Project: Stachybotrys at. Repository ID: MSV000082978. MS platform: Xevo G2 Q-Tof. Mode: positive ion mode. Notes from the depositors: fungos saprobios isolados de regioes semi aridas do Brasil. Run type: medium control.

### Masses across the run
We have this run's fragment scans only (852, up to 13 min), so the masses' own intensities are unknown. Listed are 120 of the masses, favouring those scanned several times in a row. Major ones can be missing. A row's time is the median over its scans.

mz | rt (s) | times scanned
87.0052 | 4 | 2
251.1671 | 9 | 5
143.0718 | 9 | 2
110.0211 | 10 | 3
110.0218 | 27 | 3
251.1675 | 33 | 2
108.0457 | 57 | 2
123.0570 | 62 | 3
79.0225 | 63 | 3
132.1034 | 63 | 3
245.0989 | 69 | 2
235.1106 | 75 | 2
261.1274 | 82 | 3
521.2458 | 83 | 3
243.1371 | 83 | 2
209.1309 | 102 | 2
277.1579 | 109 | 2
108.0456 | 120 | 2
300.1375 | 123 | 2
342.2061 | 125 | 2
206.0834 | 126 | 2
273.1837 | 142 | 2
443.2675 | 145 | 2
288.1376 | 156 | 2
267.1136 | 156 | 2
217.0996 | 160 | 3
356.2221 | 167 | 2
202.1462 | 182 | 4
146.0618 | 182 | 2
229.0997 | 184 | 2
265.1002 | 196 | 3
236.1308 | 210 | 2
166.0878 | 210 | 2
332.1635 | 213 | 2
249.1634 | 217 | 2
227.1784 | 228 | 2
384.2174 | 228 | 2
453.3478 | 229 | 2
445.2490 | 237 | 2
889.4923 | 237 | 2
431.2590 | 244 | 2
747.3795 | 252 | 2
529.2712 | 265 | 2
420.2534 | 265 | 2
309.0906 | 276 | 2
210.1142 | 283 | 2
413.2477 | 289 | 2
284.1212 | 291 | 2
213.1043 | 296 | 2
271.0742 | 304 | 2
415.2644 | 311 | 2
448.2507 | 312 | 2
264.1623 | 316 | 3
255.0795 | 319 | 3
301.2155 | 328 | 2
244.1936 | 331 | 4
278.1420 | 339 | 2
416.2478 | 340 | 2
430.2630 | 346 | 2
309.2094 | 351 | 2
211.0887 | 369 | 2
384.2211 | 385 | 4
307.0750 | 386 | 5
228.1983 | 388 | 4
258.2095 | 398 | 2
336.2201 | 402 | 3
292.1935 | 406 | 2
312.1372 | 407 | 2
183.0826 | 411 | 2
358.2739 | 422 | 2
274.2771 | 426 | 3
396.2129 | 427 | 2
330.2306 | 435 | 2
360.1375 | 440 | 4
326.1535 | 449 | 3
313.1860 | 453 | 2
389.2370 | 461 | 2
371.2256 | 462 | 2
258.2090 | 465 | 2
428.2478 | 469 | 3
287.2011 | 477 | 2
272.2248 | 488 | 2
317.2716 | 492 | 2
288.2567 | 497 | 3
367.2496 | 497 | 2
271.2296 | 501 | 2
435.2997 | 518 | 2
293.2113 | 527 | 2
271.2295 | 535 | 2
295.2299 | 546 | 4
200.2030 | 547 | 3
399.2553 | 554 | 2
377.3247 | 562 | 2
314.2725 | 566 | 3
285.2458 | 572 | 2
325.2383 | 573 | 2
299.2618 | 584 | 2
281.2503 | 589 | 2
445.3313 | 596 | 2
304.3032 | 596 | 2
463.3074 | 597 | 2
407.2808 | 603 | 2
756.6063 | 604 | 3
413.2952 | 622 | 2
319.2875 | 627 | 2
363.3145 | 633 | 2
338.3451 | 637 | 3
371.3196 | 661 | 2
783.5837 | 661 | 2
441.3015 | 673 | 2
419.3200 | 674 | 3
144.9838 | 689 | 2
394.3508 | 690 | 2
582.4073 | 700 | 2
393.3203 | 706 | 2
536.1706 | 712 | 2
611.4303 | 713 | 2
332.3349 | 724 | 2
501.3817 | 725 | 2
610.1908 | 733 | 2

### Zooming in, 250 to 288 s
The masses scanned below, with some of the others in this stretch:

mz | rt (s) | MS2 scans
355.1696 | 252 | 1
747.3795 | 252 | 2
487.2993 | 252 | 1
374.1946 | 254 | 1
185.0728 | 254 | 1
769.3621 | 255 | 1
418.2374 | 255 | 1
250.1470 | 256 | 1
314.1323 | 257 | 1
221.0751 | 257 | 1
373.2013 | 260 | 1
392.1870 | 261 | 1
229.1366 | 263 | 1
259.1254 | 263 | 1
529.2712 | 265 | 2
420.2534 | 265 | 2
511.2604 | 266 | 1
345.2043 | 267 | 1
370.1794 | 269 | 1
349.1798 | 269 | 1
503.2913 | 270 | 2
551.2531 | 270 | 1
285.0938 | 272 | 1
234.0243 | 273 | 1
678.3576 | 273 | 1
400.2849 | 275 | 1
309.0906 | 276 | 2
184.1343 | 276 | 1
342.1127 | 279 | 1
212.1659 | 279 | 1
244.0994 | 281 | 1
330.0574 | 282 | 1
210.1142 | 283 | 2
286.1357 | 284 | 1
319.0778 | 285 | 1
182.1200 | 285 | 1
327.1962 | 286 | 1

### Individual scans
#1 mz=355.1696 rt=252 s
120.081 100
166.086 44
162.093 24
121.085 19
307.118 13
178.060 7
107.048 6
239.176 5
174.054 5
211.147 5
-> Ion C20H23N2O4+, likely [M+H]+ of C20H22N2O4; structure open. (p = 0.75). Likely class: Carboxylic acids and derivatives.
Candidates for C20H22N2O4 [M+H]+, with the chance of each:
- CC(=O)NC(Cc1ccccc1)C(=O)NC(Cc1ccccc1)C(=O)O (0.43)
- other (0.57)
Peaks:
- 120.081 = C8H10N+
- 166.086 = C9H12NO2+
- 174.054 = C10H8NO2+
- 211.147 = C16H19+
- 307.118 = C19H17NO3+•

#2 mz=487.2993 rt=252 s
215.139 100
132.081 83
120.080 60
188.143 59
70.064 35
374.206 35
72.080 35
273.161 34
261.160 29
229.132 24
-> Small ions: 132.081 C9H10N+, 120.080 C8H10N+, 72.080 C4H10N+, 70.064 C4H8N+. Formula candidates: C31H39N2O3+ 0.18. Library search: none.

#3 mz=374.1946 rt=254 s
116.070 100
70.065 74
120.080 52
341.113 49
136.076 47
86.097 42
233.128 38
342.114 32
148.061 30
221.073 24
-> Small ions: 136.076 C8H10NO+, 120.080 C8H10N+, 116.070 C5H10NO2+, 86.097 C5H12N+, 70.065 C4H8N+. Formula: undetermined. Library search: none.

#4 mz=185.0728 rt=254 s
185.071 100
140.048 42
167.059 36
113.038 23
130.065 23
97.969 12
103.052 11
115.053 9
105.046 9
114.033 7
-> Ion C11H9N2O+, likely [M+H]+ of C11H8N2O; structure open. (p = 0.90).
Peaks:
- 113.038 = C9H5+ (C2H4N2O lost)
- 115.053 = C9H7+ (C2H2N2O lost)
- 130.065 = C9H8N+ (C2HNO lost)
- 140.048 = C10H6N+ (CH3NO lost)
- 167.059 = C11H7N2+ (H2O lost)
- 185.071 = precursor

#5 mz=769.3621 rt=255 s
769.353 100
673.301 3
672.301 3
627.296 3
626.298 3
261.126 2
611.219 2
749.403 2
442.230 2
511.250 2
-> Ion C39H50N6NaO9+, likely [M+Na]+ of C39H50N6O9; structure open. This ion alone may not settle the call. (p = 0.88).
Peaks:
- 611.219 = C30H32N6NaO7+
- 769.353 = precursor

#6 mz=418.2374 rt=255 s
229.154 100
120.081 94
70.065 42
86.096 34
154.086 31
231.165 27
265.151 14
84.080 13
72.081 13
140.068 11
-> Best ion formula, uncertain: C22H32N3O5+. (p = 0.57).
Candidates for C22H31N3O5 [M+H]+, with the chance of each:
- CC(=O)N1CCCC1C(=O)NC(Cc1ccccc1)C(=O)NC(CC(C)C)C(=O)O (0.08)
- CC(=O)NC(Cc1ccccc1)C(=O)N1CCCC1C(=O)NC(CC(C)C)C(=O)O (in silico) (0.05)
- CCC(C)C(NC(=O)C1CCCN1C(=O)C(Cc1ccccc1)NC(C)=O)C(=O)O (in silico) (0.03)
- other (0.84)
Peaks:
- 70.065 = C4H8N+
- 72.081 = C4H10N+
- 84.080 = C5H10N+
- 86.096 = C5H12N+
- 120.081 = C8H10N+
- 154.086 = C8H12NO2+
- 229.154 = C11H21N2O3+

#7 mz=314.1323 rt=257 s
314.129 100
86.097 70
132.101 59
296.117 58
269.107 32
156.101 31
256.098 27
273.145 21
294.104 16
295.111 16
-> Mass differences fit H2O to 296.117, CH3NO to 269.107. Small ions: 86.097 C5H12N+. Formula: undetermined. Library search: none.

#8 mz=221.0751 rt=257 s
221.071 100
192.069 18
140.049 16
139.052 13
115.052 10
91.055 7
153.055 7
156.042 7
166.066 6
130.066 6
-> Small ions: 130.066 C9H8N+, 91.055 C7H7+. Formula: undetermined. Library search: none.

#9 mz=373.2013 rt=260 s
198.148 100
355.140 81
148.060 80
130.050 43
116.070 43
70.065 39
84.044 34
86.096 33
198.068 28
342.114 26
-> Small ions: 130.050 C5H8NO3+, 116.070 C5H10NO2+, 86.096 C5H12N+, 84.044 C4H6NO+, 70.065 C4H8N+. Formula: undetermined. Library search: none.

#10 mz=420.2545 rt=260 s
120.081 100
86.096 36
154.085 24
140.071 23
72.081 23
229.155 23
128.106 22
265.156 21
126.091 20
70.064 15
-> Best ion formula, uncertain: C22H34N3O5+. (p = 0.52).
Peaks:
- 70.064 = C4H8N+
- 72.081 = C4H10N+
- 86.096 = C5H12N+
- 120.081 = C8H10N+
- 126.091 = C7H12NO+
- 128.106 = C7H14NO+
- 140.071 = C7H10NO2+
- 154.085 = C8H12NO2+
- 229.155 = C11H21N2O3+
- 265.156 = C14H21N2O3+

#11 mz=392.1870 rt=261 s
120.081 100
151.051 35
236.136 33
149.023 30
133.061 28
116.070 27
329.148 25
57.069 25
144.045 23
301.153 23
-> Small ions: 120.081 C8H10N+, 116.070 C5H10NO2+, 57.069 C4H9+. Formula: undetermined. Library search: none.

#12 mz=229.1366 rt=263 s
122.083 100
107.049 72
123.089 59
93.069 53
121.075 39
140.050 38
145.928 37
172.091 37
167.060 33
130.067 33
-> Best ion formula, uncertain: C14H17N2O+.

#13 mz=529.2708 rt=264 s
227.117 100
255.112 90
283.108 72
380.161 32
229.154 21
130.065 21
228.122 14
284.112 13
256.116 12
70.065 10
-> Best ion formula, uncertain: C27H37N4O7+. This ion alone may not settle the call. (p = 0.89).
Peaks:
- 70.065 = C4H8N+
- 130.065 = C9H8N+
- 227.117 = C14H15N2O+
- 229.154 = C11H21N2O3+
- 255.112 = C15H15N2O2+
- 283.108 = C16H15N2O3+
- 380.161 = C21H22N3O4+

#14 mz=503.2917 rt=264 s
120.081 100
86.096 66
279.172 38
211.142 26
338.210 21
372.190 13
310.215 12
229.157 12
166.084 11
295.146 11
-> Best ion formula, uncertain: C26H39N4O6+. (p = 0.57).
Peaks:
- 86.096 = C5H12N+
- 120.081 = C8H10N+
- 229.157 = C16H21O+
- 295.146 = C23H19+
- 338.210 = C22H28NO2+
- 372.190 = C20H26N3O4+

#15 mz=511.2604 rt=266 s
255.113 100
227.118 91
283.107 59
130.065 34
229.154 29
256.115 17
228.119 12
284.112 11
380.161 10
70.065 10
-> Ion C27H35N4O6+, likely [M+H]+ of C27H34N4O6; structure open. (p = 0.96).
Peaks:
- 70.065 = C4H8N+
- 130.065 = C9H8N+
- 227.118 = C14H15N2O+
- 229.154 = C11H21N2O3+
- 255.113 = C15H15N2O2+
- 283.107 = C16H15N2O3+
- 380.161 = C21H22N3O4+

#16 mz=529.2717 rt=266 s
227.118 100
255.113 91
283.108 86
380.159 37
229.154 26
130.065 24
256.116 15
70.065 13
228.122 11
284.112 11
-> Best ion formula, uncertain: C27H37N4O7+. This ion alone may not settle the call. (p = 0.88).
Peaks:
- 70.065 = C4H8N+
- 130.065 = C9H8N+
- 227.118 = C14H15N2O+
- 229.154 = C11H21N2O3+
- 255.113 = C15H15N2O2+
- 283.108 = C16H15N2O3+
- 380.159 = C21H22N3O4+

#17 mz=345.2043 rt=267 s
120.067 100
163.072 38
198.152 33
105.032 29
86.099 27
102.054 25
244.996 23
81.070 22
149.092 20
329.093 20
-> Small ions: 102.054 C4H8NO2+, 81.070 C6H9+. Formula: undetermined. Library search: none.

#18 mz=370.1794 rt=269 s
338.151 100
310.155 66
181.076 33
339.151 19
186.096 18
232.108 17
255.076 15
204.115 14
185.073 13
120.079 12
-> Best ion formula, uncertain: C20H24N3O4+. (p = 0.81).
Peaks:
- 181.076 = C12H9N2+
- 204.115 = C13H16O2+•
- 232.108 = C12H14N3O2+
- 255.076 = C14H11N2O3+
- 310.155 = C18H20N3O2+ (C2H4O2 lost)
- 338.151 = C19H20N3O3+ (CH4O lost)

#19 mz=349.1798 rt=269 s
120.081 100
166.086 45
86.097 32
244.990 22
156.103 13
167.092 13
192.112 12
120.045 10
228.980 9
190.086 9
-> Best ion formula, uncertain: C18H25N2O5+. (p = 0.61).
Peaks:
- 86.097 = C5H12N+
- 120.045 = C7H6NO+
- 120.081 = C8H10N+
- 166.086 = C9H12NO2+
- 190.086 = C11H12NO2+

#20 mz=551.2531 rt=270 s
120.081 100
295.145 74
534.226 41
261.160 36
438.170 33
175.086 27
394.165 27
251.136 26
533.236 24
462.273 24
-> Mass differences fit H2O to 533.236. Small ions: 120.081 C8H10N+. Formula: undetermined. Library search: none.

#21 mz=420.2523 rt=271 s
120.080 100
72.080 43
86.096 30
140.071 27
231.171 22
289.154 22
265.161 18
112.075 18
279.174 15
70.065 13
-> Ion C22H34N3O5+, likely [M+H]+ of C22H33N3O5; structure open. (p = 0.77).
Peaks:
- 70.065 = C4H8N+
- 72.080 = C4H10N+
- 86.096 = C5H12N+
- 112.075 = C6H10NO+
- 120.080 = C8H10N+
- 140.071 = C7H10NO2+
- 231.171 = C11H23N2O3+
- 279.174 = C20H23O+
- 289.154 = C16H21N2O3+

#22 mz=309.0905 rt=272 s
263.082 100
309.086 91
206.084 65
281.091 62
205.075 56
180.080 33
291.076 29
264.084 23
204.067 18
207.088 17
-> [M+H]+ of C17H12N2O4; best candidate, uncertain: Flazin, O=C(O)c1cc2c([nH]c3ccccc32)c(-c2ccc(CO)o2)n1. (p = 0.51).
Candidates for C17H12N2O4 [M+H]+, with the chance of each:
- Flazin, O=C(O)c1cc2c([nH]c3ccccc32)c(-c2ccc(CO)o2)n1 (0.51)
- O=C1c2ncccc2-c2[nH]c(=O)c3cc(CO)c(CO)cc3c21 (0.03)
- other (0.46)
Peaks:
- 180.080 = C13H10N+
- 204.067 = C14H8N2+•
- 205.075 = C14H9N2+
- 206.084 = C14H10N2+•
- 263.082 = C16H11N2O2+ (CH2O2 lost)
- 281.091 = C16H13N2O3+ (CO lost)
- 291.076 = C17H11N2O3+ (H2O lost)
- 309.086 = precursor

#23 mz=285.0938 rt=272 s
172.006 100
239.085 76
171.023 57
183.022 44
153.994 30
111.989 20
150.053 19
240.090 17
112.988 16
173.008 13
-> Mass differences fit CH2O2 to 239.085. Formula candidates: C12H17N2O4S+ 0.35. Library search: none.

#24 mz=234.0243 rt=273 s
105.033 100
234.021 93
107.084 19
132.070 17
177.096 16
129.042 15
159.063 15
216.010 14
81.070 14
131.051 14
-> Mass differences fit H2O to 216.010. Formula candidates: C11H8NO3S+ 0.24. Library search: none.

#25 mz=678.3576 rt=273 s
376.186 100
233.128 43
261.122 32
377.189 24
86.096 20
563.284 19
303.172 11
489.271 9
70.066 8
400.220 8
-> Ion C36H48N5O8+, likely [M+H]+ of C36H47N5O8; structure open. (p = 0.96).
Peaks:
- 86.096 = C5H12N+
- 233.128 = C13H17N2O2+
- 261.122 = C14H17N2O3+
- 376.186 = C19H26N3O5+
- 563.284 = C31H39N4O6+

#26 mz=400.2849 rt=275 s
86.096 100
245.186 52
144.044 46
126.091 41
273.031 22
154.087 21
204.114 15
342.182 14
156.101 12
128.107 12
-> Ion C20H38N3O5+, likely [M+H]+ of C20H37N3O5; structure open. (p = 0.81).
Candidates for C20H37N3O5 [M+H]+, with the chance of each:
- CCCCC(NC(=O)C(CC(C)C)NC(=O)C(CC(C)C)NC(C)=O)C(=O)O (0.31)
- other (0.69)
Peaks:
- 86.096 = C5H12N+
- 126.091 = C7H12NO+
- 128.107 = C7H14NO+
- 144.044 = C9H6NO+
- 156.101 = C8H14NO2+
- 204.114 = C11H14N3O+
- 245.186 = C12H25N2O3+

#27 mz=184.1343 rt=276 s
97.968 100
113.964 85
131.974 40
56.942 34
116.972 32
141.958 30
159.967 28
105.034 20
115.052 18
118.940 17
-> Best ion formula, uncertain: C10H18NO2+. Much of the strong signal is not assigned to this ion.

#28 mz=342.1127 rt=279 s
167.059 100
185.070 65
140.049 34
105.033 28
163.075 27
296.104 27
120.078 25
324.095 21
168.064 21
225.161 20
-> Mass differences fit CH2O2 to 296.104. Formula: undetermined. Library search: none.

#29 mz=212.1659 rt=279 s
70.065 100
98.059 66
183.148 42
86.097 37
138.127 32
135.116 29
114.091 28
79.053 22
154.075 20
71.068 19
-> The ion is C12H22NO2+. (p = 0.91).
Peaks:
- 70.065 = C4H8N+
- 79.053 = C6H7+
- 86.097 = C5H12N+
- 98.059 = C5H8NO+
- 114.091 = C6H12NO+ (C6H10O lost)
- 135.116 = C10H15+ (C2H7NO2 lost)
- 138.127 = C9H16N+ (C3H6O2 lost)

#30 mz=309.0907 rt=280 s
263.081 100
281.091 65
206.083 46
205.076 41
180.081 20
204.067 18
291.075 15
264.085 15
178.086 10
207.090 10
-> Likely Flazin, O=C(O)c1cc2c([nH]c3ccccc32)c(-c2ccc(CO)o2)n1 (C17H12N2O4, [M+H]+). (p = 0.77). Likely class: Harmala alkaloids.
Candidates for C17H12N2O4 [M+H]+, with the chance of each:
- Flazin, O=C(O)c1cc2c([nH]c3ccccc32)c(-c2ccc(CO)o2)n1 (0.77)
- other (0.23)
Peaks:
- 180.081 = C13H10N+
- 204.067 = C14H8N2+•
- 205.076 = C14H9N2+
- 206.083 = C14H10N2+•
- 207.090 = C14H11N2+
- 263.081 = C16H11N2O2+ (CH2O2 lost)
- 281.091 = C16H13N2O3+ (CO lost)
- 291.075 = C17H11N2O3+ (H2O lost)

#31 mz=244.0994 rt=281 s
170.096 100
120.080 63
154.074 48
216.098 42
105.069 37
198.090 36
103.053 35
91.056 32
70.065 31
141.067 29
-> Ion C14H14NO3+, likely [M+H]+ of C14H13NO3; structure open.

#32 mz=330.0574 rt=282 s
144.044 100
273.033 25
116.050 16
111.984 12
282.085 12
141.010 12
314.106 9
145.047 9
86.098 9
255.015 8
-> Likely Indolokine A3, O=C(O)CNC(=O)c1csc(C(=O)c2c[nH]c3ccccc23)n1 (C15H11N3O4S, [M+H]+). (p = 0.71).
Candidates for C15H11N3O4S [M+H]+, with the chance of each:
- Indolokine A3, O=C(O)CNC(=O)c1csc(C(=O)c2c[nH]c3ccccc23)n1 (0.71)
- other (0.29)
Peaks:
- 111.984 = C4H2NOS+
- 116.050 = C8H6N+ from *c1c[nH]c2ccccc12
- 141.010 = C5H5N2OS+
- 144.044 = C9H6NO+ from *C(=O)c1c[nH]c2ccccc12
- 273.033 = C13H9N2O3S+ (C2H3NO lost)
- 282.085 = C15H12N3O3+ (OS lost)

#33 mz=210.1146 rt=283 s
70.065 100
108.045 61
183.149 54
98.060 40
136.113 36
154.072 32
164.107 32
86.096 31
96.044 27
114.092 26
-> Ion C11H16NO3+, likely [M+H]+ of C11H15NO3; structure open. (p = 0.82).
Peaks:
- 70.065 = C4H8N+
- 86.096 = C5H12N+
- 96.044 = C5H6NO+
- 98.060 = C5H8NO+
- 108.045 = C6H6NO+
- 114.092 = C6H12NO+ (C5H4O2 lost)
- 136.113 = C9H14N+ (C2H2O3 lost)
- 164.107 = C10H14NO+ (CH2O2 lost)

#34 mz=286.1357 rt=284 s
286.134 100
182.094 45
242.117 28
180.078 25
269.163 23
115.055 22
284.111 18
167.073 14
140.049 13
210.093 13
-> Small ions: 115.055 C9H7+. Formula: undetermined. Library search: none.

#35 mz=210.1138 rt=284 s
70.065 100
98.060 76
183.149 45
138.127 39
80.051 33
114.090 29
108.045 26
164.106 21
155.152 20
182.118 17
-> The ion is C11H16NO3+. (p = 0.95).
Candidates for C11H15NO3 [M+H]+, with the chance of each:
- 2-(2-formylpyrrol-1-yl)-4-methylpentanoic acid, CC(C)CC(C(=O)O)n1cccc1C=O (0.07)
- C#CCCCC(=O)N1CCCC1C(=O)O (in silico) (0.04)
- other (0.89)
Peaks:
- 70.065 = C4H8N+
- 98.060 = C5H8NO+
- 108.045 = C6H6NO+
- 114.090 = C6H12NO+ (C5H4O2 lost)
- 138.127 = C9H16N+ (C2O3 lost)
- 164.106 = C10H14NO+ (CH2O2 lost)
- 182.118 = C10H16NO2+ (CO lost)

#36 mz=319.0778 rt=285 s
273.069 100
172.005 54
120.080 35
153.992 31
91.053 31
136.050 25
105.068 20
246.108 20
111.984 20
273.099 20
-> Best ion formula, uncertain: C15H15N2O4S+.

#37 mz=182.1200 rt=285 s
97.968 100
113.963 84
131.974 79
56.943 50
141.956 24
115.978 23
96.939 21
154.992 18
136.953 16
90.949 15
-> Formula: undetermined. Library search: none.

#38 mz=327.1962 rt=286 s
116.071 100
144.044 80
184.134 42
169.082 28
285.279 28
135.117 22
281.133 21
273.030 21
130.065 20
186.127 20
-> Small ions: 135.117 C10H15+, 116.071 C5H10NO2+. Formula: undetermined. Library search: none.

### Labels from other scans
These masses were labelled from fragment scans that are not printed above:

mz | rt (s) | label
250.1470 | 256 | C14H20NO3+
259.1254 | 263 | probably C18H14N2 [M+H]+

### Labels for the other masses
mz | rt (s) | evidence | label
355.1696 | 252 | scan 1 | probably C20H22N2O4 [M+H]+
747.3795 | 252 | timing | probably [M+H]+ of the molecule that gives 769.3621 (C39H50N6O9)
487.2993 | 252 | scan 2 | unknown
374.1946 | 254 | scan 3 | unknown
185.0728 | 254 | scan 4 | probably C11H8N2O [M+H]+
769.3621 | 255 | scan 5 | probably C39H50N6O9 [M+Na]+
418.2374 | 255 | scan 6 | tentatively C22H32N3O5+
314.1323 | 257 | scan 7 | unknown
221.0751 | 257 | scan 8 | unknown
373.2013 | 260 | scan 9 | unknown
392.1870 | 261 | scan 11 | unknown
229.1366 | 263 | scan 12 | tentatively C14H17N2O+
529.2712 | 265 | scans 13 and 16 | tentatively C27H37N4O7+
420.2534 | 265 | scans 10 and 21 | probably C22H33N3O5 [M+H]+
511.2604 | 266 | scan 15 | probably C27H34N4O6 [M+H]+
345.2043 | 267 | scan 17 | unknown
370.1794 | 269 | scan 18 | tentatively C20H24N3O4+
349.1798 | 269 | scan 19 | tentatively C18H25N2O5+
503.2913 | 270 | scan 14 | tentatively C26H39N4O6+
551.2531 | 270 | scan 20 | unknown
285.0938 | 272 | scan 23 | unknown
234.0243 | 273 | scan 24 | unknown
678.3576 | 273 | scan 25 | probably C36H47N5O8 [M+H]+
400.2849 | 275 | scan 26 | probably C20H37N3O5 [M+H]+
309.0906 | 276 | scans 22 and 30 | likely Flazin, C17H12N2O4 [M+H]+
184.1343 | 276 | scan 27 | tentatively C10H18NO2+ (the spectrum may be mixed)
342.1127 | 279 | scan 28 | unknown
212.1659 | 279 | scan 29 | C12H22NO2+
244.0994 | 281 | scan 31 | probably C14H13NO3 [M+H]+
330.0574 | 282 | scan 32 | likely Indolokine A3, C15H11N3O4S [M+H]+
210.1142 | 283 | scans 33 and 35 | probably C11H15NO3 [M+H]+
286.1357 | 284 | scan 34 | unknown
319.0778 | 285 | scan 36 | tentatively C15H15N2O4S+
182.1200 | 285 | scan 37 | unknown
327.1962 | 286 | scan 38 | unknown

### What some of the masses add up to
- At 255 s, 2 masses probably come from one molecule, C39H50N6O9: 769.3621 [M+Na]+ and 747.3795 [M+H]+.